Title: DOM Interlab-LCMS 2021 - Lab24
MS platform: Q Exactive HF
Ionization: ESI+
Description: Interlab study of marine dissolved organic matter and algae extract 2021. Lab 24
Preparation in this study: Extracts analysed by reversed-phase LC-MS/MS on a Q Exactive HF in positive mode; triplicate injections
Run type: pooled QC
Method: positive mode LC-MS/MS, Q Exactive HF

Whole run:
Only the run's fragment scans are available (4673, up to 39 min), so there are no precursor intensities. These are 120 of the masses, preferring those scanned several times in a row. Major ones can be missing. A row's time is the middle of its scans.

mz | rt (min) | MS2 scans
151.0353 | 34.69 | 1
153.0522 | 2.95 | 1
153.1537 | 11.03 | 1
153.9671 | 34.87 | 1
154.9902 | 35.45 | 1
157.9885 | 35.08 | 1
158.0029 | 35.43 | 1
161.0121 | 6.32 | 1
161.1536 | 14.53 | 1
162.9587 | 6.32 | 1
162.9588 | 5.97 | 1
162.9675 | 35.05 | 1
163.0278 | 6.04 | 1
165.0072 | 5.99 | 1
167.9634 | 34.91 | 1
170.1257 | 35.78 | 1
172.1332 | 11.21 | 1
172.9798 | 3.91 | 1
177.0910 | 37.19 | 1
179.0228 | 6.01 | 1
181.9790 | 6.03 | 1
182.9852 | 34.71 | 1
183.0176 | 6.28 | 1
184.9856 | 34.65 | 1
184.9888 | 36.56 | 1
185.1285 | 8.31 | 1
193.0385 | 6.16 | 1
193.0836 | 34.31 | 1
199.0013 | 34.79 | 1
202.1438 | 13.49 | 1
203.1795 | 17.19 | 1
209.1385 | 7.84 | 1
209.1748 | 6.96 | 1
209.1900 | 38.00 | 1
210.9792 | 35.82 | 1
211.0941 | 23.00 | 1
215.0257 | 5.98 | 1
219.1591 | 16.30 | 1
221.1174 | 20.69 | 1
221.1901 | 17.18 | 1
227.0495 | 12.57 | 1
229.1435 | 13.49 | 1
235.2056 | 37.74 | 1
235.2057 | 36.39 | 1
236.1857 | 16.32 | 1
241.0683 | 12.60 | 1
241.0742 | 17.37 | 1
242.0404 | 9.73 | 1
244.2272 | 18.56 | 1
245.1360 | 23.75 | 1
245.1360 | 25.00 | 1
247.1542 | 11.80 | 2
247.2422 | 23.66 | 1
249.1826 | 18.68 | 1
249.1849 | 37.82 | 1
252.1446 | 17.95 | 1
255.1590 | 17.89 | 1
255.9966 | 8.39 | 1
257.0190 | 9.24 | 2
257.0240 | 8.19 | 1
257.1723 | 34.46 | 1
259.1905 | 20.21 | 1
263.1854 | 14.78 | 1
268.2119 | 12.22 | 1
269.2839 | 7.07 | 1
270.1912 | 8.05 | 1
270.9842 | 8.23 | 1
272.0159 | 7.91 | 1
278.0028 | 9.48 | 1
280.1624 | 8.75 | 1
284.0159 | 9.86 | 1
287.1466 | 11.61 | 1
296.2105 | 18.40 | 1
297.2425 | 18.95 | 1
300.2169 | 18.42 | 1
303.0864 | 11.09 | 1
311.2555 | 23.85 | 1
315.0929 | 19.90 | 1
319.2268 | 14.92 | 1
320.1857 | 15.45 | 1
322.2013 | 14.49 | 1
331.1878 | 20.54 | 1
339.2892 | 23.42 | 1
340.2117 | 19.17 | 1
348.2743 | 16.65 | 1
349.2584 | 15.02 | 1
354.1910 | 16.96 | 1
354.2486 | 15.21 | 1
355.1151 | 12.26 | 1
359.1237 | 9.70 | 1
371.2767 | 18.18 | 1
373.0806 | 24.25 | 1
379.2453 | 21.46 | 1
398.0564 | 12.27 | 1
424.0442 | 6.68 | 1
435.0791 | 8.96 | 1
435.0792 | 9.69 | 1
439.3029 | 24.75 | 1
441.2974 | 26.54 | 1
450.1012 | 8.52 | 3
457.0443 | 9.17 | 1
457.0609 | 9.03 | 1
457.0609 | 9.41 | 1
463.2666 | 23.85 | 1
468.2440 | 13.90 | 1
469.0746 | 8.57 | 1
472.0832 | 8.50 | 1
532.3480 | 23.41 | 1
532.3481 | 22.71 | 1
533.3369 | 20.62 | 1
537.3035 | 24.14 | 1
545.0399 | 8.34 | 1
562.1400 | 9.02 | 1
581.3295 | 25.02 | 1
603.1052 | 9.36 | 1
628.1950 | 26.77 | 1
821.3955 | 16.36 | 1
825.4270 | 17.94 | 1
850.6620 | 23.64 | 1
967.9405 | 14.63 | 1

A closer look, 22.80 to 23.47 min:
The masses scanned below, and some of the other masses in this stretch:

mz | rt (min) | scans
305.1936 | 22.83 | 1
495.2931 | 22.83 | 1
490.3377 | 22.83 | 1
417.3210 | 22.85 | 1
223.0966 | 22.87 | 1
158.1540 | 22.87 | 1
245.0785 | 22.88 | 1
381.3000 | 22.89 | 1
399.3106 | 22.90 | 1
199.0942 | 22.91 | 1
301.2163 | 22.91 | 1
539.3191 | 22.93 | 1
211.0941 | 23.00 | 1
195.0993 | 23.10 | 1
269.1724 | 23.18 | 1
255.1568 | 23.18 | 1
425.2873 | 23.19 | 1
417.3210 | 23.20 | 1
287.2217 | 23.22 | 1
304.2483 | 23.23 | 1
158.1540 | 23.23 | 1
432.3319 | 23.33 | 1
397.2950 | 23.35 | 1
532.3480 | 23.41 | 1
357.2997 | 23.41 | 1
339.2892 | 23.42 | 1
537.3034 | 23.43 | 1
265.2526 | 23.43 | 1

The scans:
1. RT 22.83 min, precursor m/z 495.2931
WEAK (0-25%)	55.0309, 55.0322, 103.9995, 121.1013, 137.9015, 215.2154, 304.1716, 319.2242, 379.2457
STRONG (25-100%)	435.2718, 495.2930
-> Assigned ions: 435.2718 C23H40NaO6+, 379.2457 C20H36NaO5+. C25H44NaO8+; most likely C25H44O8 as [M+Na]+. No structure assigned. (p = 0.95) Likely class: Fatty Acyls.

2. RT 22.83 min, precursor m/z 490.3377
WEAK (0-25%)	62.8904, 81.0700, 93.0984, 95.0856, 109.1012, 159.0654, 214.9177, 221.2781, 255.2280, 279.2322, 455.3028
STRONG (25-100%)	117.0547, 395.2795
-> Appears at about the same time as scan 1, and together they fit one molecule, C25H44O8, as [M+Na]+ there and [M+NH4]+ here. That would make the ion C25H48NO8+.

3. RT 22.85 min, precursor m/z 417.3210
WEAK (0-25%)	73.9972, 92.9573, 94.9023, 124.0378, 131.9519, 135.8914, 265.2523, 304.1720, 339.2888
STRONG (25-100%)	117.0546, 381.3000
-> Mass differences fit 2 H2O to 381.3000. Assigned ions: 381.3000 C23H41O4+, 339.2888 C21H39O3+, 265.2523 C18H33O+, 117.0546 C5H9O3+. Tentative composition C23H45O6+.

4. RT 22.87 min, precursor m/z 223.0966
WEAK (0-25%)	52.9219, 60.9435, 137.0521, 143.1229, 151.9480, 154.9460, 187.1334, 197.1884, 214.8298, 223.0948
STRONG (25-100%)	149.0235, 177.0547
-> Mass differences fit C2H6O to 177.0547. Fragments: 177.0547 C10H9O3+, 149.0235 C8H5O3+. [M+H]+ of C12H14O4; best candidate, uncertain: Diethyl phthalate, CCOC(=O)c1ccccc1C(=O)OCC. (p = 0.61).
Structure candidates for C12H14O4 [M+H]+, most likely first: Diethyl phthalate, CCOC(=O)c1ccccc1C(=O)OCC, p=61%; other, p=39%

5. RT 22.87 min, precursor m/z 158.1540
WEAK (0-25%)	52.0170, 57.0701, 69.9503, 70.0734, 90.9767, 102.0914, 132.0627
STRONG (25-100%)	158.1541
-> Mass differences fit C4H8 to 102.0914. C9H20NO+; most likely C9H19NO as [M+H]+. No structure assigned. This scan alone may not settle the call. (p = 0.92).
Structure candidates for C9H19NO [M+H]+, most likely first: 3-methyl-N-(2-methylpropyl)butanamide, CC(C)CNC(=O)CC(C)C, p=4%; N,N-dibutylformamide, CCCCN(C=O)CCCC, p=4%; N-(2-methylpropyl)pentanamide, CCCCC(=O)NCC(C)C, p=4%; other, p=88%

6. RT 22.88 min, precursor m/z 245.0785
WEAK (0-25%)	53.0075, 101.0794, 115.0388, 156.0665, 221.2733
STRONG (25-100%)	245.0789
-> The ion is C12H14NaO4+. Another ion of the same compound would help confirm this.

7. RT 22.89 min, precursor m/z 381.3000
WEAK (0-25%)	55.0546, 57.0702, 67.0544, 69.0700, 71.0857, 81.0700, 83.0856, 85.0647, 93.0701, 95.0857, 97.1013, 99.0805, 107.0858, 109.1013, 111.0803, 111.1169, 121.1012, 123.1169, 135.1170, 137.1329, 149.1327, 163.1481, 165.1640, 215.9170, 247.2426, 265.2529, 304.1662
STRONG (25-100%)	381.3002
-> Assigned product ions: 95.0857 C7H11+, 81.0700 C6H9+. The ion is C23H41O4+. (p = 1.00) Likely class: Glycerolipids. Possibly formed in the source.

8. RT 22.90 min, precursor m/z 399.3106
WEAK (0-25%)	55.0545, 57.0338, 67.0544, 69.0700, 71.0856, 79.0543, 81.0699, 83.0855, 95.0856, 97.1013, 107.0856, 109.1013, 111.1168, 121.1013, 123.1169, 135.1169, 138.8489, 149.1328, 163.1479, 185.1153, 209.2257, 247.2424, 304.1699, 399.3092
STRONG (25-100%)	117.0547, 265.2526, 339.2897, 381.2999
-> Mass differences fit H2O to 381.2999, C2H4O2 to 339.2897. Tentative composition C23H43O5+.

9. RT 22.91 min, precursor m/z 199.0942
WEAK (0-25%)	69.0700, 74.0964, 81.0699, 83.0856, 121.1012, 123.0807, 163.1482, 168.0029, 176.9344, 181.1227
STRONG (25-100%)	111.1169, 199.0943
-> Fragments: 123.0807 C8H11O+, 83.0856 C6H11+, 69.0700 C5H9+. Tentative composition C8H16NaO4+. (p = 0.68)

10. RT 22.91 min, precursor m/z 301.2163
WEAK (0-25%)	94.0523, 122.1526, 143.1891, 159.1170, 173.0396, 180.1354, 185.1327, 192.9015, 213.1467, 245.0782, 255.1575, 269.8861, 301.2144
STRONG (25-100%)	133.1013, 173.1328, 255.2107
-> Mass differences fit CH2O2 to 255.2107. The ion is C20H29O2+. (p = 0.95) Likely class: Prenol lipids. This scan alone may not settle the call.

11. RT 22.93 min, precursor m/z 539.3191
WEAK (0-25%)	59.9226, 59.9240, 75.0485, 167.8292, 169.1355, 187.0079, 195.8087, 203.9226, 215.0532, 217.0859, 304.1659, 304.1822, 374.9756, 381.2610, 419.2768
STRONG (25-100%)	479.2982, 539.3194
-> Fragments: 479.2982 C25H44NaO7+, 419.2768 C23H40NaO5+. C27H48NaO9+; most likely C27H48O9 as [M+Na]+. No structure assigned. (p = 0.99)

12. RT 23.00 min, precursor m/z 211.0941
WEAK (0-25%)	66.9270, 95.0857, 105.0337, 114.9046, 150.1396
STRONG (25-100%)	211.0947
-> [M+Na]+ of C9H16O4; best candidate, uncertain: Suberic acid monomethyl ester, COC(=O)CCCCCCC(=O)O. Another ion of the same compound would help confirm this. (p = 0.53)

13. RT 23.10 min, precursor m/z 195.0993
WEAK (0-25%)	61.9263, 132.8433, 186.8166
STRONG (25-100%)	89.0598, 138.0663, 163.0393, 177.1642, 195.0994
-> Small ions: 138.0663 C6H8N3O+, 89.0598 C4H9O2+.

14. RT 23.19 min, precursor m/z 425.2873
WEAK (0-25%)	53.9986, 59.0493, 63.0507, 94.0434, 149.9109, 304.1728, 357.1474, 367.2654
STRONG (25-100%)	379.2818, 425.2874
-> Mass differences fit CH2O2 to 379.2818. Small ions: 59.0493 C3H7O+.

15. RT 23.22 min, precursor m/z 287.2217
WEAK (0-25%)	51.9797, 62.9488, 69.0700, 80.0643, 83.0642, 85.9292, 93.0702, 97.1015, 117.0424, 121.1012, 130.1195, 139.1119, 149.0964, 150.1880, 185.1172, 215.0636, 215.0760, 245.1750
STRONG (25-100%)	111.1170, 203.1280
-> Assigned ions: 203.1280 C10H19O4+, 139.1119 C9H15O+, 111.1170 C8H15+, 69.0700 C5H9+. C16H31O4+; most likely C16H30O4 as [M+H]+. No structure assigned. (p = 0.95) Likely class: Fatty Acyls.

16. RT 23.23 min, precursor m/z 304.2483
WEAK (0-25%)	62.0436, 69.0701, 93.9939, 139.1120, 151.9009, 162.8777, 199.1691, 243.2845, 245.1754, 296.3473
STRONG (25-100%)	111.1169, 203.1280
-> Mass differences fit C3H9N to 245.1754. Assigned product ions: 245.1754 C13H25O4+, 203.1280 C10H19O4+, 111.1169 C8H15+. Tentatively Diisopropyl sebacate, CC(C)OC(=O)CCCCCCCCC(=O)OC(C)C or a related isomer (C16H30O4, [M+NH4]+). (p = 0.58)

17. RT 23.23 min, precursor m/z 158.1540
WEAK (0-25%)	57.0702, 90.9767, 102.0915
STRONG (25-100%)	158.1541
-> Assigned ions: 102.0915 C5H12NO+, 57.0702 C4H9+. C9H20NO+; most likely C9H19NO as [M+H]+. No structure assigned. (p = 0.96)

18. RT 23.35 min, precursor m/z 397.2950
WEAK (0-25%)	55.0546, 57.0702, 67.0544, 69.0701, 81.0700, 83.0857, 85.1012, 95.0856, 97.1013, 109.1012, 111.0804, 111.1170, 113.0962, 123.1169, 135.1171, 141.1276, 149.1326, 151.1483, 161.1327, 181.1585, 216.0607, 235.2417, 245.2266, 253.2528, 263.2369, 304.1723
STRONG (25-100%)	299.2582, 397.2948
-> Fragments: 299.2582 C18H35O3+, 113.0962 C7H13O+. The ion is C23H41O5+. (p = 0.96)

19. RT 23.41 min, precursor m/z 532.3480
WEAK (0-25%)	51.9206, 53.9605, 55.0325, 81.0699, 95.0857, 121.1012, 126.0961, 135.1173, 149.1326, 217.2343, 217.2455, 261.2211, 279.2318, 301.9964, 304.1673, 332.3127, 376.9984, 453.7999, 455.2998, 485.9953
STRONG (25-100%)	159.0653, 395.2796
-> Assigned ions: 455.2998 C25H43O7+, 395.2796 C23H39O5+, 159.0653 C7H11O4+. C27H50NO9+; most likely C27H46O9 as [M+NH4]+. No structure assigned. (p = 0.95)

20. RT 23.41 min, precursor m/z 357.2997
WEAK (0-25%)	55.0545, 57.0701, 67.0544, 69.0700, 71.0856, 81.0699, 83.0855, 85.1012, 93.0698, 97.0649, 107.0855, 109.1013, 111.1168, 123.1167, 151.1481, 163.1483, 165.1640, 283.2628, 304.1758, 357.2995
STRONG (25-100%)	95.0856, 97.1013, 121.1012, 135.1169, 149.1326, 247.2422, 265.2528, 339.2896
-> The precursor loses H2O (water) to 339.2896. C21H40O4, seen as [M+H]+: MG 18:1. Class: monoacylglycerol.

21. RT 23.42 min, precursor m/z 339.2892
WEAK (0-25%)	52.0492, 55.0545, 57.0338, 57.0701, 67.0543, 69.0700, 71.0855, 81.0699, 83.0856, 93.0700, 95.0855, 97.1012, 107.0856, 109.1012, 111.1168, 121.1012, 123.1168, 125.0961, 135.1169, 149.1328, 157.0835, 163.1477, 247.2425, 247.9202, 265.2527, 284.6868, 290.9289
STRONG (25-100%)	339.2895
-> Elutes with scan 20, and the two masses fit one molecule, C21H40O4, as [M+H]+ there and [M+H-H2O]+ here. So this ion is probably C21H39O3+.

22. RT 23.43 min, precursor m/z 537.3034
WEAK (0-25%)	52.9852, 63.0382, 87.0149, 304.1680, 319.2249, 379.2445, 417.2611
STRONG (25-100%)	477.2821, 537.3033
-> Appears at about the same time as scan 19, and together they fit one molecule, C27H46O9, as [M+NH4]+ there and [M+Na]+ here. The ion is then C27H46NaO9+.

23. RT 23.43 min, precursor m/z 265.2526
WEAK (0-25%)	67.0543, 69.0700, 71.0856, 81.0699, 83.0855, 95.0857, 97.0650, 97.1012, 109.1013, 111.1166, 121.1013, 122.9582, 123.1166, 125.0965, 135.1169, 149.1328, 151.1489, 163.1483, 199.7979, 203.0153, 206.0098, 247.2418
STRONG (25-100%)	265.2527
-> Assigned product ions: 247.2418 C18H31+, 135.1169 C10H15+, 95.0857 C7H11+, 83.0855 C6H11+. The ion is C18H33O+. (p = 1.00) Likely class: Fatty Acyls.

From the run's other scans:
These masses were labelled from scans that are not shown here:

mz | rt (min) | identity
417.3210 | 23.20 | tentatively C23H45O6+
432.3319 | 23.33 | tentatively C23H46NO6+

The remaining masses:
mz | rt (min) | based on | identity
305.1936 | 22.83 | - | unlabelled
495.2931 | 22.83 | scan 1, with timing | probably [M+Na]+ of the molecule that gives 490.3377 (C25H44O8)
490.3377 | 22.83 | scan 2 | probably C25H44O8 [M+NH4]+
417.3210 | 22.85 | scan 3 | tentatively C23H45O6+
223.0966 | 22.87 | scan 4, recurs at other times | tentatively Diethyl phthalate, C12H14O4 [M+H]+, usually a lab contaminant (perhaps background, or a peak's tail)
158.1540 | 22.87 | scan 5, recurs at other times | probably C9H19NO [M+H]+ (perhaps background, or a peak's tail)
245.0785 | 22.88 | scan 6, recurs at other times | probably C12H14NaO4+ (perhaps background, or a peak's tail)
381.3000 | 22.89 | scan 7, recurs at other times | C23H41O4+ (perhaps background, or a peak's tail)
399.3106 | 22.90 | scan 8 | tentatively C23H43O5+
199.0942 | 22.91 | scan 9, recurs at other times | tentatively C8H16NaO4+ (perhaps background, or a peak's tail)
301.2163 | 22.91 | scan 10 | probably C20H29O2+
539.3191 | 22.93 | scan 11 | probably C27H48O9 [M+Na]+
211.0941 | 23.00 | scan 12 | tentatively Suberic acid monomethyl ester, C9H16O4 [M+Na]+
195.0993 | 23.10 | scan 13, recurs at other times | unlabelled (perhaps background, or a peak's tail)
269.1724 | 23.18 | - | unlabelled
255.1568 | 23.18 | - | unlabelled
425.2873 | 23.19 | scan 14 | unlabelled
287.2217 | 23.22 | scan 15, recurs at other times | probably C16H30O4 [M+H]+ (perhaps background, or a peak's tail)
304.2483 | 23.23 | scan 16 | tentatively Diisopropyl sebacate or an isomer, C16H30O4 [M+NH4]+, usually a lab contaminant
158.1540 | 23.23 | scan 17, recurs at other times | probably C9H19NO [M+H]+ (perhaps background, or a peak's tail)
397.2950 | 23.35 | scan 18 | C23H41O5+
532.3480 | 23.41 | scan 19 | probably C27H46O9 [M+NH4]+
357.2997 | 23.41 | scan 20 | putatively MG 18:1, C21H40O4 [M+H]+
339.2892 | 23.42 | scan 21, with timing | probably [M+H-H2O]+ of the molecule that gives 357.2997 (putatively MG 18:1)
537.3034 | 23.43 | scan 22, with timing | probably [M+Na]+ of the molecule that gives 532.3480 (C27H46O9)
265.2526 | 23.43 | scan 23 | C18H33O+

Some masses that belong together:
- At 22.83 min, 2 masses probably come from one molecule, C25H44O8: 490.3377 [M+NH4]+ and 495.2931 [M+Na]+.
- At 23.41 min, 2 masses probably come from one molecule, C27H46O9: 532.3480 [M+NH4]+ and 537.3034 [M+Na]+.
- At 23.41 min, 2 masses probably come from one molecule, putatively MG 18:1 (C21H40O4): 357.2997 [M+H]+ and 339.2892 [M+H-H2O]+.